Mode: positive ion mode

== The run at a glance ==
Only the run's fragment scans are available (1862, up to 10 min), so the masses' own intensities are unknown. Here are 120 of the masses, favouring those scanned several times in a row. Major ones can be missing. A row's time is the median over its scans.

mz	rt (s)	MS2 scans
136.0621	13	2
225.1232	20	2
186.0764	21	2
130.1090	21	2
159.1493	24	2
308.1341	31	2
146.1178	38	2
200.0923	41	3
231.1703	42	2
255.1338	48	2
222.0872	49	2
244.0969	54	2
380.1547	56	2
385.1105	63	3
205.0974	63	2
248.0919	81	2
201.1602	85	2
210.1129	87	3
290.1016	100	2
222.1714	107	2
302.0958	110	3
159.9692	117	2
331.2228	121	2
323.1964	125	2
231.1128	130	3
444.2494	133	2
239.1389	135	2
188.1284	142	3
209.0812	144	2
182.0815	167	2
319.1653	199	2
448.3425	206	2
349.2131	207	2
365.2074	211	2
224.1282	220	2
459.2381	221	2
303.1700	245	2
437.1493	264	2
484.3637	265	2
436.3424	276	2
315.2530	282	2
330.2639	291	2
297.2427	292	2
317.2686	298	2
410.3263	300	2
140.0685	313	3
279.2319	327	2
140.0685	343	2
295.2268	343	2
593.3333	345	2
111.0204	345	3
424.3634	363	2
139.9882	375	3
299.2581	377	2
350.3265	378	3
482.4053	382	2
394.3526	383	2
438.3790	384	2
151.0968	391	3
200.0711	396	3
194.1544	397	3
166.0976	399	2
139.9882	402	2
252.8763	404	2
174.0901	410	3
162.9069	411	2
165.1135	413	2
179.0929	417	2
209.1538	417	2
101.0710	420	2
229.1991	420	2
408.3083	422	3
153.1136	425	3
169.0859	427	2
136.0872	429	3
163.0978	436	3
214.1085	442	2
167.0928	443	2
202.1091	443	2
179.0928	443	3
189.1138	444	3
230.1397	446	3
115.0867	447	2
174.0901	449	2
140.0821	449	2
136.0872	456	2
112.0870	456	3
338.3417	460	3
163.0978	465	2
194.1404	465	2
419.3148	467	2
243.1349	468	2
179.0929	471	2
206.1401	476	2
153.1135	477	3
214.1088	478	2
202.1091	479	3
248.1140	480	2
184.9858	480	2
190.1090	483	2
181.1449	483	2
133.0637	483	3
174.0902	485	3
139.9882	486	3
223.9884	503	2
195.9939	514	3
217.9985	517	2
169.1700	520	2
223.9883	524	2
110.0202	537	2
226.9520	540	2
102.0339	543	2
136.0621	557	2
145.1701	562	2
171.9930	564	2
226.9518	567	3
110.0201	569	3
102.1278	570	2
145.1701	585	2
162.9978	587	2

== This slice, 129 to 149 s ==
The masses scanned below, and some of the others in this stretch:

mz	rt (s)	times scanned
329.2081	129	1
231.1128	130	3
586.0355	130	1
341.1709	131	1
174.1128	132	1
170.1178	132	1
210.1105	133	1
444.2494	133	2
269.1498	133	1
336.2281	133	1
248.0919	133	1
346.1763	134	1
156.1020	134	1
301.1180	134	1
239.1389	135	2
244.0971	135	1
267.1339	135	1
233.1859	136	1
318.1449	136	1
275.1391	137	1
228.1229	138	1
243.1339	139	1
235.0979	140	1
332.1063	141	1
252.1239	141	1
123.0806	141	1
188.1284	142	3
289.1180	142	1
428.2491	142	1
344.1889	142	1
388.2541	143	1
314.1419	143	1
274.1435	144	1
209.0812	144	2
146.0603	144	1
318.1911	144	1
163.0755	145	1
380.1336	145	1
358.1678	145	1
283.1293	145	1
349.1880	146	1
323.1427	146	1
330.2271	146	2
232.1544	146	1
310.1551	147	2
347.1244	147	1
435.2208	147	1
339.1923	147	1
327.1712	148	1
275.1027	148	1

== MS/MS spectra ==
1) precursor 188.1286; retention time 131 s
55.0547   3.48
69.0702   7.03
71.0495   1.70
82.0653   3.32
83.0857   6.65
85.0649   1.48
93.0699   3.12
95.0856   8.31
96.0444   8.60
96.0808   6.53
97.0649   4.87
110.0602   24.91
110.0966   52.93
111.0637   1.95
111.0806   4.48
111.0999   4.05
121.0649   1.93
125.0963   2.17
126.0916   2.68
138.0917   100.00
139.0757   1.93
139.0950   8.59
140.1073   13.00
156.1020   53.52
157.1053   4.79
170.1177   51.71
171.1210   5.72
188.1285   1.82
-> Likely formula C9H17NO3 ([M+H]+, ion C9H18NO3+). Confidence 0.99.
Peak assignments: 69.0702 C5H9+; 83.0857 C6H11+; 95.0856 C7H11+ (C2H7NO3 lost); 96.0444 C5H6NO+; 96.0808 C6H10N+ (C3H8O3 lost); 97.0649 C6H9O+ (C3H9NO2 lost); 110.0602 C6H8NO+; 110.0966 C7H12N+ (C2H6O3 lost); 111.0806 C7H11O+ (C2H7NO2 lost); 138.0917 C8H12NO+; 140.1073 C8H14NO+ (CH4O2 lost); 156.1020 C8H14NO2+ (CH4O lost); 170.1177 C9H16NO2+ (H2O lost); 188.1285 precursor

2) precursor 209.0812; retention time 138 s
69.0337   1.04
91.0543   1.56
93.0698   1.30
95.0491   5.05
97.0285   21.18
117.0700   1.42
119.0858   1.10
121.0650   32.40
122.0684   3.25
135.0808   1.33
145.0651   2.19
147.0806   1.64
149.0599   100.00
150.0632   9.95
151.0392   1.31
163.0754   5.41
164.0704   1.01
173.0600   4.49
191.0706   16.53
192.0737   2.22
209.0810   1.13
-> Composition C11H13O4+; not identified further. Confidence 1.00.
Peak assignments: 95.0491 C6H7O+; 97.0285 C5H5O2+; 121.0650 C8H9O+ (C3H4O3 lost); 149.0599 C9H9O2+ (C2H4O2 lost); 163.0754 C10H11O2+ (CH2O2 lost); 173.0600 C11H9O2+ (2 H2O lost); 191.0706 C11H11O3+ (H2O lost); 209.0810 precursor

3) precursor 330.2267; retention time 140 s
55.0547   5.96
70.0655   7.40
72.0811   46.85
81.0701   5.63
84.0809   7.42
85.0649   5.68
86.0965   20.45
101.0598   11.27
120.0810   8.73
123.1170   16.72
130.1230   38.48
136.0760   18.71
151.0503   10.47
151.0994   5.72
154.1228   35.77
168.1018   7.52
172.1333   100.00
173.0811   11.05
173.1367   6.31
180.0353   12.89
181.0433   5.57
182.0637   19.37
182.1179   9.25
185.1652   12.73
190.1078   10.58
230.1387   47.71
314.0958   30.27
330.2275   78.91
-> Likely formula C17H31NO5 ([M+H]+, ion C17H32NO5+). A better scan would help confirm this. Confidence 0.82.
Peak assignments: 55.0547 C4H7+; 70.0655 C4H8N+; 72.0811 C4H10N+; 81.0701 C6H9+; 84.0809 C5H10N+; 85.0649 C5H9O+; 86.0965 C5H12N+; 101.0598 C5H9O2+; 120.0810 C8H10N+; 123.1170 C9H15+; 130.1230 C7H16NO+; 136.0760 C8H10NO+; 154.1228 C9H16NO+; 168.1018 C9H14NO2+; 172.1333 C9H18NO2+; 173.0811 C8H13O4+; 182.1179 C10H16NO2+; 190.1078 C8H16NO4+; 230.1387 C11H20NO4+; 330.2275 precursor

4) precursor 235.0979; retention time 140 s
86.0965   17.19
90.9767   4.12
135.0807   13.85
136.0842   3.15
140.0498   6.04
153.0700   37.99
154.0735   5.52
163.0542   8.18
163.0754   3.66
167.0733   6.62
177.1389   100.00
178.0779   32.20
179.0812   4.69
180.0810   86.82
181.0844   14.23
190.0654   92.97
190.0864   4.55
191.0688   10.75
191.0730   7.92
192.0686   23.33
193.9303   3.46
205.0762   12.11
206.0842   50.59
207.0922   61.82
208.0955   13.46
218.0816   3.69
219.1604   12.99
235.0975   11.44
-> Likely formula C14H10N4 ([M+H]+, ion C14H11N4+).

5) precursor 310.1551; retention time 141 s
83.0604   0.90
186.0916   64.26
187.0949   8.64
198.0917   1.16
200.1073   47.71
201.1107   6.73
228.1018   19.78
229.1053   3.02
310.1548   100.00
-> Likely formula C18H19N3O2 ([M+H]+, ion C18H20N3O2+). Confidence 0.92. Class: Indoles and derivatives.
Chance of each structure for C18H19N3O2 [M+H]+: 27% Cc1nccn1CC1CCc2c(c3cccc(O)c3n2C)C1=O; 13% Cc1nccn1CC1CCc2c(c3ccc(O)cc3n2C)C1=O; 10% Cc1nccn1CC1CCc2c(c3cc(O)ccc3n2C)C1=O; 50% other
Peak assignments: 186.0916 C12H12NO+; 200.1073 C13H14NO+; 228.1018 C14H14NO2+ (C4H6N2 lost); 310.1548 precursor

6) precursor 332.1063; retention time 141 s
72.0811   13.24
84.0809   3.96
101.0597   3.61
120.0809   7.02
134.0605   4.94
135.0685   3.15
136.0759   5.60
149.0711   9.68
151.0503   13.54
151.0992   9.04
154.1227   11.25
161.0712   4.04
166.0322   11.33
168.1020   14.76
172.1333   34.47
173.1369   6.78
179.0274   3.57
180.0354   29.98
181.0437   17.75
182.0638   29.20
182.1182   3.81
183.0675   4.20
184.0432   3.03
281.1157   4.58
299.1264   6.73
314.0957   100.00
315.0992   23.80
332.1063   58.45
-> Composition C16H18N3O3S+; not identified further. Confidence 1.00. Class: Benzimidazoles.
Peak assignments: 72.0811 C4H10N+; 120.0809 C8H10N+; 134.0605 C8H8NO+; 136.0759 C8H10NO+; 149.0711 C8H9N2O+; 151.0503 C7H7N2O2+; 161.0712 C9H9N2O+; 166.0322 C8H8NOS+; 168.1020 C9H14NO2+; 180.0354 C8H8N2OS+•; 181.0437 C8H9N2OS+; 182.0638 C9H12NOS+; 314.0957 C16H16N3O2S+ (H2O lost); 332.1063 precursor

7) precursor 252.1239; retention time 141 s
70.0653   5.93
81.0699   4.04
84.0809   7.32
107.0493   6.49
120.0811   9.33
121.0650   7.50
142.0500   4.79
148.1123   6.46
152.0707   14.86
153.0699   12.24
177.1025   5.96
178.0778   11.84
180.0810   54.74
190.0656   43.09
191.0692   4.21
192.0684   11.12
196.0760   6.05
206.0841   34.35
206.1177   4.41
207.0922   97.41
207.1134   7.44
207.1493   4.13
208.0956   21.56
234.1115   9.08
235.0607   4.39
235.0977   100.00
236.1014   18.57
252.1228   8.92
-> Appears at about the same time as scan 4, and the two masses fit one molecule, C14H10N4, as [M+H]+ there and [M+NH4]+ here. The ion is then C14H14N5+.

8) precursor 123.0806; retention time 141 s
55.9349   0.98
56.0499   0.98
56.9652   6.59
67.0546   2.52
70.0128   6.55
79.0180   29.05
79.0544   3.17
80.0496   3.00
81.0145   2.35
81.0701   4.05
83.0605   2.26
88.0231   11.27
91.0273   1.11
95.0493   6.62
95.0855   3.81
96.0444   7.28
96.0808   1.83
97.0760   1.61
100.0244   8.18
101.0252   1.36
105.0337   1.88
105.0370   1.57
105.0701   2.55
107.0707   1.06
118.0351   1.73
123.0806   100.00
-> Likely formula C8H10O ([M+H]+, ion C8H11O+). Confidence 0.94.
Peak assignments: 67.0546 C5H7+ (C3H4O lost); 79.0180 C5H3O+ (C3H8 lost); 79.0544 C6H7+ (C2H4O lost); 81.0701 C6H9+ (C2H2O lost); 95.0493 C6H7O+ (C2H4 lost); 95.0855 C7H11+ (CO lost); 105.0701 C8H9+ (H2O lost); 123.0806 precursor

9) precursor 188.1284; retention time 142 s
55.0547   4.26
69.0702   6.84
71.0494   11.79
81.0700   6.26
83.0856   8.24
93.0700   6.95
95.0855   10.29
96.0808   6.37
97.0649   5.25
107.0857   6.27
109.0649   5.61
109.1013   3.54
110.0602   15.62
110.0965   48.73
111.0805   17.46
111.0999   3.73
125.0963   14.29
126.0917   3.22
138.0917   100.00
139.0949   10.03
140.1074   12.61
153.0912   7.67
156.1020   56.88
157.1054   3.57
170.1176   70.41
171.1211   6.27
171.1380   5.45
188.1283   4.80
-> Likely formula C9H17NO3 ([M+H]+, ion C9H18NO3+). Confidence 0.97.
Peak assignments: 55.0547 C4H7+; 69.0702 C5H9+; 71.0494 C4H7O+; 81.0700 C6H9+; 83.0856 C6H11+; 93.0700 C7H9+; 95.0855 C7H11+ (C2H7NO3 lost); 96.0808 C6H10N+ (C3H8O3 lost); 97.0649 C6H9O+ (C3H9NO2 lost); 107.0857 C8H11+; 109.0649 C7H9O+; 110.0602 C6H8NO+; 110.0965 C7H12N+ (C2H6O3 lost); 111.0805 C7H11O+ (C2H7NO2 lost); 125.0963 C8H13O+ (CH5NO2 lost); 138.0917 C8H12NO+; 140.1074 C8H14NO+ (CH4O2 lost); 153.0912 C9H13O2+ (H2O + NH3 lost); 156.1020 C8H14NO2+ (CH4O lost); 170.1176 C9H16NO2+ (H2O lost); 188.1283 precursor

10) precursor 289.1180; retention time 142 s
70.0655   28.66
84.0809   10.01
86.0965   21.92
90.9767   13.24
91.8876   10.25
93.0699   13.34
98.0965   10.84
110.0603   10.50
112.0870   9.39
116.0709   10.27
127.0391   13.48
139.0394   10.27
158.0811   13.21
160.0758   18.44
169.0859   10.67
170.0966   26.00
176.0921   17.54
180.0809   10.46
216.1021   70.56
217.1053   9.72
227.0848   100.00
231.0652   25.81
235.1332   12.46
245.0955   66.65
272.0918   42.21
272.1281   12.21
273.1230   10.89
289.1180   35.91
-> Composition C15H17N2O4+; not identified further. A better scan would help confirm this. Confidence 0.94.
Peak assignments: 70.0655 C4H8N+; 84.0809 C5H10N+; 86.0965 C5H12N+; 93.0699 C7H9+; 98.0965 C6H12N+; 110.0603 C6H8NO+; 116.0709 C5H10NO2+; 127.0391 C6H7O3+; 139.0394 C7H7O3+; 158.0811 C7H12NO3+; 160.0758 C10H10NO+; 169.0859 C9H13O3+; 170.0966 C12H12N+; 180.0809 C13H10N+; 216.1021 C13H14NO2+ (C2H3NO2 lost); 231.0652 C13H11O4+ (C2H6N2 lost); 272.0918 C15H14NO4+ (NH3 lost); 289.1180 precursor

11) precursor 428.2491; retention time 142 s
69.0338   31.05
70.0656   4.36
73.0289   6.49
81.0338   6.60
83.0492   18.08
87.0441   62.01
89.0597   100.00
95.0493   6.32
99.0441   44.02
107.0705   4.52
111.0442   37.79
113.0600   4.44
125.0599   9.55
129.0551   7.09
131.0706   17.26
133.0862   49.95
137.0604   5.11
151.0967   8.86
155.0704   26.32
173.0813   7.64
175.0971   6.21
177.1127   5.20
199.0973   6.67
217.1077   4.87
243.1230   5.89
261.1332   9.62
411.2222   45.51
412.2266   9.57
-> Likely formula C18H34O10 ([M+NH4]+, ion C18H38NO10+). Confidence 0.97.
Peak assignments: 69.0338 C4H5O+; 73.0289 C3H5O2+; 81.0338 C5H5O+; 83.0492 C5H7O+; 87.0441 C4H7O2+; 89.0597 C4H9O2+; 95.0493 C6H7O+; 99.0441 C5H7O2+; 107.0705 C4H11O3+; 111.0442 C6H7O2+; 113.0600 C6H9O2+; 125.0599 C7H9O2+; 129.0551 C6H9O3+; 131.0706 C6H11O3+; 133.0862 C6H13O3+; 137.0604 C8H9O2+; 151.0967 C6H15O4+; 155.0704 C8H11O3+; 173.0813 C8H13O4+; 175.0971 C8H15O4+; 177.1127 C8H17O4+; 199.0973 C10H15O4+; 217.1077 C10H17O5+; 411.2222 C18H35O10+ (NH3 lost)

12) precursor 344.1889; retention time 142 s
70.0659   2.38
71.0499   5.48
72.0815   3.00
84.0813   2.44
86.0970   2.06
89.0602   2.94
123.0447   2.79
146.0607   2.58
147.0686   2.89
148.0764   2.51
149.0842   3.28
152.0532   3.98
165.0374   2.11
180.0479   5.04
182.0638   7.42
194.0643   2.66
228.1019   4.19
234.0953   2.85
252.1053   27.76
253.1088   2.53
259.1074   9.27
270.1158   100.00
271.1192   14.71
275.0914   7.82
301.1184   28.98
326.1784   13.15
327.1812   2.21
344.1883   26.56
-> Likely formula C17H29NO4S ([M+H]+, ion C17H30NO4S+). Confidence 0.78.
Peak assignments: 71.0499 C4H7O+; 180.0479 C9H10NOS+; 182.0638 C9H12NOS+; 270.1158 C13H20NO3S+ (C4H10O lost); 326.1784 C17H28NO3S+ (H2O lost); 344.1883 precursor

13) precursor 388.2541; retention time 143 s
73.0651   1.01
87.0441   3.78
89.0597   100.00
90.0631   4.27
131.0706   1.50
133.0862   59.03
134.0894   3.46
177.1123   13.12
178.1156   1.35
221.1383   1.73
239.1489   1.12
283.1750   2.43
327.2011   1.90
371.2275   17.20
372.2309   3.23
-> Best structure, with high confidence: Octaethylene glycol, OCCOCCOCCOCCOCCOCCOCCOCCO (C16H34O9, [M+NH4]+). Confidence 0.90. Class: Organooxygen compounds.
Chance of each structure for C16H34O9 [M+NH4]+: 90% Octaethylene glycol, OCCOCCOCCOCCOCCOCCOCCOCCO; 10% other
Peak assignments: 89.0597 C4H9O2+ from *CCOCCO; 133.0862 C6H13O3+ from *CCOCCOCCO; 177.1123 C8H17O4+ from *CCOCCOCCOCCO; 371.2275 C16H35O9+ (NH3 lost)

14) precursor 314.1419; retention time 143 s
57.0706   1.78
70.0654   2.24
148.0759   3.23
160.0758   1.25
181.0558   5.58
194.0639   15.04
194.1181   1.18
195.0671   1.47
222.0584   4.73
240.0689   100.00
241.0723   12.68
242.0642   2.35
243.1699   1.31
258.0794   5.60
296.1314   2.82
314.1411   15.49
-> Likely formula C15H23NO4S ([M+H]+, ion C15H24NO4S+). Confidence 0.90.
Peak assignments: 194.0639 C10H12NOS+; 240.0689 C11H14NO3S+ (C4H10O lost); 258.0794 C11H16NO4S+ (C4H8 lost); 314.1411 precursor

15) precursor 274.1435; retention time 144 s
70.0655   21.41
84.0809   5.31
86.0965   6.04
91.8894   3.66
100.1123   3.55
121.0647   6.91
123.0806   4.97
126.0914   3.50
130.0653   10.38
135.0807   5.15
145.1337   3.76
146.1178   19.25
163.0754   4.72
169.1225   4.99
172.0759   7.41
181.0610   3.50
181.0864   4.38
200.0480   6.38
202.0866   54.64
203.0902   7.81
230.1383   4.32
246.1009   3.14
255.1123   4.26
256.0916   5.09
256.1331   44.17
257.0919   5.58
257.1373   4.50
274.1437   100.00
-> Ion formula probably C16H20NO3+. Confidence 0.66.
Peak assignments: 70.0655 C4H8N+; 84.0809 C5H10N+; 86.0965 C5H12N+; 100.1123 C6H14N+; 121.0647 C8H9O+; 123.0806 C8H11O+; 126.0914 C7H12NO+; 130.0653 C9H8N+; 135.0807 C9H11O+; 163.0754 C10H11O2+; 169.1225 C10H17O2+; 172.0759 C11H10NO+; 181.0864 C10H13O3+ (C6H7N lost); 200.0480 C12H8O3+•; 202.0866 C12H12NO2+ (C4H8O lost); 256.1331 C16H18NO2+ (H2O lost); 274.1437 precursor

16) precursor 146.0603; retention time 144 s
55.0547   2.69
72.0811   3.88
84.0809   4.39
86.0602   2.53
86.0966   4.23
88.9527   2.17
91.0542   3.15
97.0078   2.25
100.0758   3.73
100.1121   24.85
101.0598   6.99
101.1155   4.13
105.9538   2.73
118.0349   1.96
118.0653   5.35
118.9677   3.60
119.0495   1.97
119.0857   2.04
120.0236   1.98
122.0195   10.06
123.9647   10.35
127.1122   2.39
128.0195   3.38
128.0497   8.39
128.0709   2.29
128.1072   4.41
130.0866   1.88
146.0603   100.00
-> Composition C9H8NO+; not identified further. A better scan would help confirm this.

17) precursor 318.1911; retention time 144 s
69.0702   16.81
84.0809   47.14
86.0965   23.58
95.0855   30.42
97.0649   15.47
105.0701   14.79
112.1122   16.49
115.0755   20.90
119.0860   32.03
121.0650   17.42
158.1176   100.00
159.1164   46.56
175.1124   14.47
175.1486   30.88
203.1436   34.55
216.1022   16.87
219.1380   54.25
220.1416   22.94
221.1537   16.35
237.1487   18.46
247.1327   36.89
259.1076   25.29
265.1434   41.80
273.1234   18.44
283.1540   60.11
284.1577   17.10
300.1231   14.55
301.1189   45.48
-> Composition C15H28NO6+; not identified further. Confidence 0.97.
Peak assignments: 69.0702 C5H9+; 95.0855 C7H11+; 97.0649 C6H9O+; 105.0701 C8H9+; 115.0755 C6H11O2+; 119.0860 C9H11+; 121.0650 C8H9O+; 158.1176 C8H16NO2+; 159.1164 C12H15+; 175.1124 C12H15O+; 175.1486 C13H19+; 203.1436 C14H19O+; 216.1022 C13H14NO2+; 219.1380 C14H19O2+; 221.1537 C14H21O2+; 237.1487 C14H21O3+; 247.1327 C15H19O3+; 265.1434 C15H21O4+ (2 H2O + NH3 lost); 283.1540 C15H23O5+ (H2O + NH3 lost)

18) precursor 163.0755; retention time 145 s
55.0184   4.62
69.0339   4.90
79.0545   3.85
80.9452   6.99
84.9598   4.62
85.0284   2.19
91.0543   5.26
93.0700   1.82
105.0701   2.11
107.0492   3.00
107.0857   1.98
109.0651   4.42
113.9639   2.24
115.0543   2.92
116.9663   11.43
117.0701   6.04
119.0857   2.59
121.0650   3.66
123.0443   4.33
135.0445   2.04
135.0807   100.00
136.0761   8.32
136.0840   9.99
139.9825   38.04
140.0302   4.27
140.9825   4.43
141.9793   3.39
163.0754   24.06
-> Composition C10H11O2+; not identified further. Confidence 1.00.
Peak assignments: 55.0184 C3H3O+; 69.0339 C4H5O+ (C6H6O lost); 91.0543 C7H7+ (C3H4O2 lost); 109.0651 C7H9O+ (C3H2O lost); 117.0701 C9H9+ (CH2O2 lost); 123.0443 C7H7O2+ (C3H4 lost); 135.0807 C9H11O+ (CO lost); 163.0754 precursor

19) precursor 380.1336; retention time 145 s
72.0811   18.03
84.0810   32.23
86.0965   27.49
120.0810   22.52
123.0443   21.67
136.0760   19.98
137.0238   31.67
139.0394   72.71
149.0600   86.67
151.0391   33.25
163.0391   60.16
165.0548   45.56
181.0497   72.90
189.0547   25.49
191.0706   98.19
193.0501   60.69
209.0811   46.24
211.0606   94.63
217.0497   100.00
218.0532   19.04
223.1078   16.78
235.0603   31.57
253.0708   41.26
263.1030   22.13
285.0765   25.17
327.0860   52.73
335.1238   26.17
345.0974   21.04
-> Composition C18H22NO8+; not identified further. Confidence 0.99.
Peak assignments: 123.0443 C7H7O2+; 137.0238 C7H5O3+; 139.0394 C7H7O3+; 149.0600 C9H9O2+; 151.0391 C8H7O3+; 163.0391 C9H7O3+; 165.0548 C9H9O3+; 181.0497 C9H9O4+; 189.0547 C11H9O3+; 191.0706 C11H11O3+; 193.0501 C10H9O4+; 209.0811 C11H13O4+; 211.0606 C10H11O5+; 217.0497 C12H9O4+; 235.0603 C12H11O5+; 253.0708 C12H13O6+; 285.0765 C16H13O5+; 327.0860 C18H15O6+ (2 H2O + NH3 lost); 345.0974 C18H17O7+ (H2O + NH3 lost)

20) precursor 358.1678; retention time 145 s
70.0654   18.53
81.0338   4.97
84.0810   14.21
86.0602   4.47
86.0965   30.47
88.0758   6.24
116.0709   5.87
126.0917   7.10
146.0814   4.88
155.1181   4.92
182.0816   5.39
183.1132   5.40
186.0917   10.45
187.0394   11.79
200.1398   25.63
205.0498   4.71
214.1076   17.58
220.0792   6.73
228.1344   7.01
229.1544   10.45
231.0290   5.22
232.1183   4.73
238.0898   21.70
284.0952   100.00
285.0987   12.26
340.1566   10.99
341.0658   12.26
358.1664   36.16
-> Mass differences fit H2O to 340.1566. Low-mass fragments fit 126.0917 C7H12NO+, 116.0709 C5H10NO2+, 88.0758 C4H10NO+, 86.0965 C5H12N+, 84.0810 C5H10N+, 70.0654 C4H8N+. Possible markers: 86.0965 (leucine or isoleucine immonium), 70.0654 (proline immonium). Formula candidates: C17H28NO5S+ 0.08. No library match.

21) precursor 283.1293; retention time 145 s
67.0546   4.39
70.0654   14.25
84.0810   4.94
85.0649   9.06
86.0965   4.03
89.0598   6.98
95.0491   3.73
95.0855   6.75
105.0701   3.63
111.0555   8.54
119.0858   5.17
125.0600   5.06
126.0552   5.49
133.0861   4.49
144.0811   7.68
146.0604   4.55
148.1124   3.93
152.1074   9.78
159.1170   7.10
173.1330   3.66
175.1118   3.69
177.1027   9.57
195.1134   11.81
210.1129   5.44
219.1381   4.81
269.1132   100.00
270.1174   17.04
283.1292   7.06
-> Low-mass fragments fit 159.1170 C12H15+, 152.1074 C9H14NO+, 144.0811 C10H10N+, 126.0552 C6H8NO2+, 125.0600 C7H9O2+, 119.0858 C9H11+, 111.0555 C5H7N2O+, 95.0855 C7H11+, 89.0598 C4H9O2+, 85.0649 C5H9O+, 70.0654 C4H8N+. Formula candidates: C13H19N2O5+ 0.19. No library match.

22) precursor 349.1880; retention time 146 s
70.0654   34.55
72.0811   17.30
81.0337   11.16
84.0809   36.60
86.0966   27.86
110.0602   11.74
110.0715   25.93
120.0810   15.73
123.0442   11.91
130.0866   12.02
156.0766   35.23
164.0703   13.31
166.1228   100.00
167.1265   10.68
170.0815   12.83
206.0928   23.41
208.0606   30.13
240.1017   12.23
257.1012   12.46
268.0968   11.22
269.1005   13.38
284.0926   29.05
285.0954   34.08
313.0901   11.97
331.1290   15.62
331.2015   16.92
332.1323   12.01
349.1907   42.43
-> Low-mass fragments fit 170.0815 C8H12NO3+, 166.1228 C10H16NO+, 156.0766 C6H10N3O2+, 130.0866 C6H12NO2+, 123.0442 C7H7O2+, 120.0810 C8H10N+, 110.0715 C5H8N3+, 110.0602 C6H8NO+, 86.0966 C5H12N+, 84.0809 C5H10N+, 81.0337 C5H5O+, 72.0811 C4H10N+, 70.0654 C4H8N+. Possible markers: 120.0810 (phenylalanine immonium), 110.0715 (histidine immonium), 86.0966 (leucine or isoleucine immonium). No confident formula. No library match.

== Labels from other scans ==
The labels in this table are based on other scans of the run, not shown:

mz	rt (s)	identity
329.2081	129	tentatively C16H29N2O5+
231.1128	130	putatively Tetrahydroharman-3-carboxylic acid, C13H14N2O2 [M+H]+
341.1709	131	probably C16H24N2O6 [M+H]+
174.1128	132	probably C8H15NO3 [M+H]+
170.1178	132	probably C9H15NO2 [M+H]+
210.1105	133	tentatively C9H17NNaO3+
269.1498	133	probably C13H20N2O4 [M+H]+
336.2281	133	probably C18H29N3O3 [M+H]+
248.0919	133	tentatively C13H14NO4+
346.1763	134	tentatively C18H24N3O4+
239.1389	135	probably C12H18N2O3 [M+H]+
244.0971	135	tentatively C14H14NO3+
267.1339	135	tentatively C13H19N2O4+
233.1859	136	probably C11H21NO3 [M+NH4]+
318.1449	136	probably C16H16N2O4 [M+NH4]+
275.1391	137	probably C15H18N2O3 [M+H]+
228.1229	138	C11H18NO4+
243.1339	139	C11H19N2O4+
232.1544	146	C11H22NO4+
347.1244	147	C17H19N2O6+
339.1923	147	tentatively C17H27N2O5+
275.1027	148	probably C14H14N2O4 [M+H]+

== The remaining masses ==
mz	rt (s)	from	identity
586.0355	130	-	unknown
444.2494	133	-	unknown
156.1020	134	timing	probably [M+H-H2O]+ of the molecule that gives 174.1128 (C8H15NO3)
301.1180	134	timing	probably [M+H]+ of the molecule that gives 318.1449 (C16H16N2O4)
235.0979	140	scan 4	probably C14H10N4 [M+H]+
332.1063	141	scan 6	C16H18N3O3S+
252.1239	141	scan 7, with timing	probably [M+NH4]+ of the molecule that gives 235.0979 (C14H10N4)
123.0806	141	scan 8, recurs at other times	probably C8H10O [M+H]+ (perhaps background, or a peak's tail)
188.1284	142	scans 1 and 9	probably C9H17NO3 [M+H]+
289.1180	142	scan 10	probably C15H17N2O4+
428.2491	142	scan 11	probably C18H34O10 [M+NH4]+, in a PEG-type series, so probably a contaminant
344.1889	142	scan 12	probably C17H29NO4S [M+H]+
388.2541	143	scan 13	Octaethylene glycol, C16H34O9 [M+NH4]+, usually a lab contaminant
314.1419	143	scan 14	probably C15H23NO4S [M+H]+
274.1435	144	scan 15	tentatively C16H20NO3+
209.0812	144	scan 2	C11H13O4+
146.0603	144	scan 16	probably C9H8NO+
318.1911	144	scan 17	C15H28NO6+
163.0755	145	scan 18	C10H11O2+
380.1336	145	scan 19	C18H22NO8+
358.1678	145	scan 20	unknown
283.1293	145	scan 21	unknown
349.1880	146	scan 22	unknown
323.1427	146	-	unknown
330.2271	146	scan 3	probably C17H31NO5 [M+H]+
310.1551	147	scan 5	probably C18H19N3O2 [M+H]+
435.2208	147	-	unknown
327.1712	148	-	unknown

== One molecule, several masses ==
- At 132 s, 2 masses probably come from one molecule, C8H15NO3: 174.1128 [M+H]+ and 156.1020 [M+H-H2O]+.
- At 136 s, 2 masses probably come from one molecule, C16H16N2O4: 318.1449 [M+NH4]+ and 301.1180 [M+H]+.
- At 140 s, 2 masses probably come from one molecule, C14H10N4: 235.0979 [M+H]+ and 252.1239 [M+NH4]+.